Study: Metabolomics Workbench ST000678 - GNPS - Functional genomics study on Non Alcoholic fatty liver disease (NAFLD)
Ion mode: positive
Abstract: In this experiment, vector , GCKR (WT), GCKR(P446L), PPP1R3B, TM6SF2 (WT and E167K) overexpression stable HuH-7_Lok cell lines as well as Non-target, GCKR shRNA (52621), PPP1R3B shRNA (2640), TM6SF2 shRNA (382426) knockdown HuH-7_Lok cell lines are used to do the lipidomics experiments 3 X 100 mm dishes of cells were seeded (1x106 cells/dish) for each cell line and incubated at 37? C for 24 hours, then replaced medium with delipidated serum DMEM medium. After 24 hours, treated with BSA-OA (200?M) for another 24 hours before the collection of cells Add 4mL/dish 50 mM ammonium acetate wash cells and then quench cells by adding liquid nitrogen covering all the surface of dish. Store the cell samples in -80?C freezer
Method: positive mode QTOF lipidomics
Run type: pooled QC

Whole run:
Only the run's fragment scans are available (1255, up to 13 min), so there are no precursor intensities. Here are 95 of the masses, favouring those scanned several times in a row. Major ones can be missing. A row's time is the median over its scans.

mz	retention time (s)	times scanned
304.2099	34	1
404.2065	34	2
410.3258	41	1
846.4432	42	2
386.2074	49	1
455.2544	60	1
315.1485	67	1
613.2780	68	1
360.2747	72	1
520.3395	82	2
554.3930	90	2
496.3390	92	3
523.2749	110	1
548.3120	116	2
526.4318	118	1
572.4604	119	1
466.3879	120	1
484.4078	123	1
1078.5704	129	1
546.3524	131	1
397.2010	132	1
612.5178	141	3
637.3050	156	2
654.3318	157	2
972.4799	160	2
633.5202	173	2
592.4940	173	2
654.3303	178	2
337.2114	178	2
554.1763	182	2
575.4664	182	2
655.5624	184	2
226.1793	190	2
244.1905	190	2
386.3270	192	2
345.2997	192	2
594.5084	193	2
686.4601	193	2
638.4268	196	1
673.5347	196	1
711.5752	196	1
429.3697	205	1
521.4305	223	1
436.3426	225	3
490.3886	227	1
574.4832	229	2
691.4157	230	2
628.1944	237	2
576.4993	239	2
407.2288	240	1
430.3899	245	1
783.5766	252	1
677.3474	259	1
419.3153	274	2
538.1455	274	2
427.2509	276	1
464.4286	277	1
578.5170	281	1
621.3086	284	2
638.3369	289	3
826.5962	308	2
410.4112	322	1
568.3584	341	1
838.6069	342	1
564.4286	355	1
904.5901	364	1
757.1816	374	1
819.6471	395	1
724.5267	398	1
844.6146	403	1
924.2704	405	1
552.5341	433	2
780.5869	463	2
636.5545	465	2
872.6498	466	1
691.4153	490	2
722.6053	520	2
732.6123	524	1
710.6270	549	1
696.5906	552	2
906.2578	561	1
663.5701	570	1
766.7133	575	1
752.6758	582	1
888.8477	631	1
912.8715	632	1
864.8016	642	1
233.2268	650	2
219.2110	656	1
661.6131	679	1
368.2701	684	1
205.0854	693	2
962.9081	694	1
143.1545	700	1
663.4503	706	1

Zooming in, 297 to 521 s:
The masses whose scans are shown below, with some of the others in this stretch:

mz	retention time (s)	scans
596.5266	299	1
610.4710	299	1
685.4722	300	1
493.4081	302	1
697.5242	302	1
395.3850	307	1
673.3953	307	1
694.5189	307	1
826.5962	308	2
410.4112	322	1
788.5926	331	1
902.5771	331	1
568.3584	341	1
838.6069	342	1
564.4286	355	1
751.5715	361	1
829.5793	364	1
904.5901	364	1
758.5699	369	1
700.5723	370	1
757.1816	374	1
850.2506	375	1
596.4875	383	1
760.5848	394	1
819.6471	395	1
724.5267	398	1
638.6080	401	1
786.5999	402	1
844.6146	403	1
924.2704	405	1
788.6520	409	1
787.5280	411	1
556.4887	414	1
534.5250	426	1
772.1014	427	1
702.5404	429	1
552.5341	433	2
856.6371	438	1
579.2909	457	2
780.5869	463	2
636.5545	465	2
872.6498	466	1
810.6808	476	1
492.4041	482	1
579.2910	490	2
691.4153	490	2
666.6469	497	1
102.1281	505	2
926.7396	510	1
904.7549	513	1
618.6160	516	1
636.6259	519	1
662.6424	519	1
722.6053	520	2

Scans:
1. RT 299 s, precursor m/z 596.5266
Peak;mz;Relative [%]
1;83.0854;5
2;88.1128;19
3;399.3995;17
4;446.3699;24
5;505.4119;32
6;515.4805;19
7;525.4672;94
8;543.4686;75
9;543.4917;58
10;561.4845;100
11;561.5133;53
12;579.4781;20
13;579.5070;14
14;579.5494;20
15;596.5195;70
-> Small ions: 88.1128 C5H14N+, 83.0854 C6H11+. No formula scored well. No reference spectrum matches.

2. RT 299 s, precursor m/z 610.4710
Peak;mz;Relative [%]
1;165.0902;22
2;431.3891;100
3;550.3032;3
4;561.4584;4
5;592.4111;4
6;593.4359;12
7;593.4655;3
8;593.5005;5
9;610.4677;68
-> Tentatively Cc1c(C)c2c(c(C)c1OC1OC(CO)C(O)C(O)C1O)CCC(C)(CCCC(C)CCCC(C)CCCC(C)C)O2 or a related isomer (C35H60O7, [M+NH4]+). Confidence 0.68. Class: Prenol lipids.
Peak formulas, by exact mass:
  165.0902 C10H13O2+
  431.3891 C29H51O2+
  610.4677 C35H64NO7+ (precursor)

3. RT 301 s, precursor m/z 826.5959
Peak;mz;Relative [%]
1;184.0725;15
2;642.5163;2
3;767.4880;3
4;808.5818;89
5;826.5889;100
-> Tentatively the lipid PC 38:4;O (C46H84NO9P, [M+H]+). A better scan would help confirm this. Confidence 0.69.
Peak formulas, by exact mass:
  184.0725 C5H15NO4P+
  808.5818 C46H83NO8P+ (loss of H2O)
  826.5889 C46H85NO9P+ (precursor)

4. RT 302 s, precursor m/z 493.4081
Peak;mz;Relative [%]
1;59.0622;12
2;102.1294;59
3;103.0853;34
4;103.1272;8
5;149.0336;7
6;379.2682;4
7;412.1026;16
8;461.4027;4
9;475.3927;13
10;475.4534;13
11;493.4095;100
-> Ion formula probably C30H54NO4+. What was isolated is the M+1 isotope of that ion.

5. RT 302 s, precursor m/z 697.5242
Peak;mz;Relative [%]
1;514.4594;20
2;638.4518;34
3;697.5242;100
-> [M+Na]+ of SM 32:1;O2, C37H75N2O6P. Confidence 0.96.
Peak formulas, by exact mass:
  638.4518 C34H66NNaO6P+ (loss of C3H9N)
  697.5242 C37H75N2NaO6P+ (precursor)

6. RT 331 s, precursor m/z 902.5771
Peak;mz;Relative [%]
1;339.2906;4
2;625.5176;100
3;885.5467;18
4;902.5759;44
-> Ion C47H85NO13P+, likely [M+NH4]+ of C47H81O13P; structure open. Confidence 1.00.
Peak formulas, by exact mass:
  339.2906 C21H39O3+
  885.5467 C47H82O13P+ (loss of NH3)
  902.5759 C47H85NO13P+ (precursor)

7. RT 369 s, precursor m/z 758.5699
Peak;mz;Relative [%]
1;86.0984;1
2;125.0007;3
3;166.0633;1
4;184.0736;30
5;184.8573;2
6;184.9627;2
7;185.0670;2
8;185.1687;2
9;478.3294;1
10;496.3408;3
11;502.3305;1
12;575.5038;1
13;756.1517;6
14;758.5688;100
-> PC 34:2, C42H80NO8P, [M+H]+; phosphatidylcholine by its class-specific fragments. Only the total of carbons and double bonds is known.
Peak formulas, by exact mass:
  125.0007 C2H6O4P+
  184.0736 C5H15NO4P+
  496.3408 C24H51NO7P+
  758.5688 C42H81NO8P+ (precursor)

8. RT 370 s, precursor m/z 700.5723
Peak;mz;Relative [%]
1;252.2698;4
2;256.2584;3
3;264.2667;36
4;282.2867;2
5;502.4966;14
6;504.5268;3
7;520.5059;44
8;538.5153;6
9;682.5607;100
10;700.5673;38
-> The fragments point to hexosylceramide: HexCer 18:1;O2/16:0, C40H77NO8, [M+H]+. Double-bond positions are not determined.
Peak formulas, by exact mass:
  264.2667 C18H34N+
  502.4966 C34H64NO+
  520.5059 C34H66NO2+
  682.5607 C40H76NO7+ (loss of H2O)
  700.5673 C40H78NO8+ (precursor)

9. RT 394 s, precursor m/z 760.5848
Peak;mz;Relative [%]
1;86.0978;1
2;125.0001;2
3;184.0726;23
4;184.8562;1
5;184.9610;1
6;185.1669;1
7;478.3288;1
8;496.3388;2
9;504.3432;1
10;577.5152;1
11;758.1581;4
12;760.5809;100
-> Fragments are those of a phosphatidylcholine. Mass fits PC 34:1, C42H82NO8P, as [M+H]+. Only the total of carbons and double bonds is known.
Peak formulas, by exact mass:
  125.0001 C2H6O4P+
  184.0726 C5H15NO4P+
  496.3388 C24H51NO7P+
  760.5809 C42H83NO8P+ (precursor)

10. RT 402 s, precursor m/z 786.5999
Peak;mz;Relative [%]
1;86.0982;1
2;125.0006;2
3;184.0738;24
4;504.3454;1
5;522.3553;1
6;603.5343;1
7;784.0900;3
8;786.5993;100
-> Level 3: PC 36:2 | C44H84NO8P | [M+H]+. Sum composition; the individual chains are not resolved.
Peak formulas, by exact mass:
  125.0006 C2H6O4P+
  184.0738 C5H15NO4P+
  522.3553 C26H53NO7P+
  786.5993 C44H85NO8P+ (precursor)

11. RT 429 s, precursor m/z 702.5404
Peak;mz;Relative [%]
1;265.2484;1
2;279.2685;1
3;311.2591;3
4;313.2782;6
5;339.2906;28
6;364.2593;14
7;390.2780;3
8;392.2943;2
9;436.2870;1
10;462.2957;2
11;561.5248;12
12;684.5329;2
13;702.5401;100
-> Ion C39H77NO7P+, likely [M+H]+ of C39H76NO7P; structure open. Confidence 1.00.
Peak formulas, by exact mass:
  279.2685 C19H35O+
  311.2591 C19H35O3+
  313.2782 C22H35N+•
  339.2906 C21H39O3+
  364.2593 C18H39NO4P+
  390.2780 C20H41NO4P+
  392.2943 C20H43NO4P+
  462.2957 C23H45NO6P+
  561.5248 C37H69O3+
  684.5329 C39H75NO6P+ (loss of H2O)
  702.5401 C39H77NO7P+ (precursor)

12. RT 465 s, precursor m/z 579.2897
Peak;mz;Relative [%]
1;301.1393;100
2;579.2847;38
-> Ion formula probably C32H44NaO8+. A better scan would help confirm this. Confidence 0.63.
Peak formulas, by exact mass:
  301.1393 C16H22NaO4+

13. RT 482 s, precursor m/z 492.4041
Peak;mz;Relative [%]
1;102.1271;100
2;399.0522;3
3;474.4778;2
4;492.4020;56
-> Ion formula probably C30H54NO4+. Confidence 0.52.
Peak formulas, by exact mass:
  102.1271 C6H16N+
  492.4020 C30H54NO4+ (precursor)

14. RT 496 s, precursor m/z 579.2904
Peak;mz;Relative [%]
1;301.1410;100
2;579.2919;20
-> Ion formula probably C32H44NaO8+. A better scan would help confirm this. Confidence 0.71.
Peak formulas, by exact mass:
  301.1410 C16H22NaO4+
  579.2919 C32H44NaO8+ (precursor)

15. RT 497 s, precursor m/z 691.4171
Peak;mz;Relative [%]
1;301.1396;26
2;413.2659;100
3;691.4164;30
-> Ion formula probably C40H60NaO8+. A better scan would help confirm this. Confidence 0.68.
Peak formulas, by exact mass:
  301.1396 C16H22NaO4+
  691.4164 C40H60NaO8+ (precursor)
Structure candidates for C40H60O8 [M+Na]+, most likely first:
  CCC(C)C(=O)c1c(O)c(CC=C(C)C)c(O)c(C(CCCCC(C)C)c2c(O)c(CC=C(C)C)c(O)c(C(O)C(C)CC)c2O)c1O (in silico) 0.11
  something else 0.89

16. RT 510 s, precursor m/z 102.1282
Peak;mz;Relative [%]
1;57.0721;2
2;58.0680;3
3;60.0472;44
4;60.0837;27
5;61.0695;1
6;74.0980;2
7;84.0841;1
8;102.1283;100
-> Ion formula probably C6H16N+.

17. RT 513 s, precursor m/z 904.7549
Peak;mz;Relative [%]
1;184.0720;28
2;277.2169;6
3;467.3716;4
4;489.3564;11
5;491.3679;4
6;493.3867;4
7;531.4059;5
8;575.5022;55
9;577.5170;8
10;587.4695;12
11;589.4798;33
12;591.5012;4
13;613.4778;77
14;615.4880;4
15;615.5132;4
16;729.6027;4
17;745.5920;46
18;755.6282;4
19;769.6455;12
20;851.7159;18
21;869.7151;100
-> Composition C55H102NO8+; not identified further.

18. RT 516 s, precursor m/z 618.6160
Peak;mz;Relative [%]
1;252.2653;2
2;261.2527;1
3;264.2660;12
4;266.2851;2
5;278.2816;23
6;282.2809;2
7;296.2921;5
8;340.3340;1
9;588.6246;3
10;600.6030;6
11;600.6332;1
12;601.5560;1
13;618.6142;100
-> Composition C41H80NO2+; not identified further. A better scan would help confirm this.

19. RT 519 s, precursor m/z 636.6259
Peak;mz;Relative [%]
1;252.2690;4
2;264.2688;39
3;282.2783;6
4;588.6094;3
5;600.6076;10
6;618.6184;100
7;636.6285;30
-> Fragments are those of a ceramide. Mass fits Cer 18:1;O2/23:0, C41H81NO3, as [M+H]+. Double-bond positions are not determined.
Peak formulas, by exact mass:
  264.2688 C18H34N+
  282.2783 C18H36NO+
  600.6076 C41H78NO+ (loss of 2 H2O)
  618.6184 C41H80NO2+ (loss of H2O)
  636.6285 C41H82NO3+ (precursor)

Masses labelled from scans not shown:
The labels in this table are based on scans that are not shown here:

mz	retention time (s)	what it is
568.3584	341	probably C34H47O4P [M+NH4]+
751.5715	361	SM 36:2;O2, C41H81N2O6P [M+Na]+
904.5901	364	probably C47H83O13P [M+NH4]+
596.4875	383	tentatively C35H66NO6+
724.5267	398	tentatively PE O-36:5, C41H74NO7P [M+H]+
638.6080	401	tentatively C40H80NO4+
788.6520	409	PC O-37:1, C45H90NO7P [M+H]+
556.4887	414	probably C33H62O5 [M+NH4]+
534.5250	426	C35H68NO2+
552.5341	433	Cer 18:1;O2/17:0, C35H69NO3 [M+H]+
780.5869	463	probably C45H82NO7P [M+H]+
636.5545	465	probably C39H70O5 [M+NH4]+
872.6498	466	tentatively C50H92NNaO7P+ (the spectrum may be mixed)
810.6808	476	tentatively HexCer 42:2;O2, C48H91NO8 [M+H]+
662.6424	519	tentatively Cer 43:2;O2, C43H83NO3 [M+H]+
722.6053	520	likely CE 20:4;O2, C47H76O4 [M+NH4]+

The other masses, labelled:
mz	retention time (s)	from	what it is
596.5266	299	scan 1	unassigned
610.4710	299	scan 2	tentatively Cc1c(C)c2c(c(C)c1OC1OC(CO)C(O)C(O)C1O)CCC(C)(CCCC(C)CCCC(C)CCCC(C)C)O2 or an isomer, C35H60O7 [M+NH4]+
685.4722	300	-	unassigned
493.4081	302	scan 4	perhaps an isotope peak of C30H54NO4+
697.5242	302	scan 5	SM 32:1;O2, C37H75N2O6P [M+Na]+
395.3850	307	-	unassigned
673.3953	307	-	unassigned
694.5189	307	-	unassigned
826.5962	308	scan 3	tentatively PC 38:4;O, C46H84NO9P [M+H]+
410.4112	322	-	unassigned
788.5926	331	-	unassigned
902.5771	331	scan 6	probably C47H81O13P [M+NH4]+
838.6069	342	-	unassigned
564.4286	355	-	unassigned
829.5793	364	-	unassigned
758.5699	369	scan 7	PC 34:2, C42H80NO8P [M+H]+
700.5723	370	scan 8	HexCer 18:1;O2/16:0, C40H77NO8 [M+H]+
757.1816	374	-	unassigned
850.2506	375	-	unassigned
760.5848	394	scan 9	PC 34:1, C42H82NO8P [M+H]+
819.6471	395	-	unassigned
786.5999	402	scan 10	PC 36:2, C44H84NO8P [M+H]+
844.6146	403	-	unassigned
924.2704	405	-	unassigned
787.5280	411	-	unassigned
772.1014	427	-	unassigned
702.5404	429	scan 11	probably C39H76NO7P [M+H]+
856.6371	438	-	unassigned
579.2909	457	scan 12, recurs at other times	tentatively C32H44NaO8+ (perhaps background, or a peak's tail)
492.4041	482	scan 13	tentatively C30H54NO4+
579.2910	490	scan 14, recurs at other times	tentatively C32H44NaO8+ (perhaps background, or a peak's tail)
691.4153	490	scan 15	tentatively C40H60NaO8+
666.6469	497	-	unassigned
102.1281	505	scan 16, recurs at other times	tentatively C6H16N+ (perhaps background, or a peak's tail)
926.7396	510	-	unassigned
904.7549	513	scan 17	probably C55H102NO8+
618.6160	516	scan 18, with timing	probably [M+H-H2O]+ of the molecule that gives 636.6259 (Cer 18:1;O2/23:0)
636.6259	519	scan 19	Cer 18:1;O2/23:0, C41H81NO3 [M+H]+

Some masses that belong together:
- At 519 s, 2 masses probably come from one molecule, Cer 18:1;O2/23:0 (C41H81NO3): 636.6259 [M+H]+ and 618.6160 [M+H-H2O]+.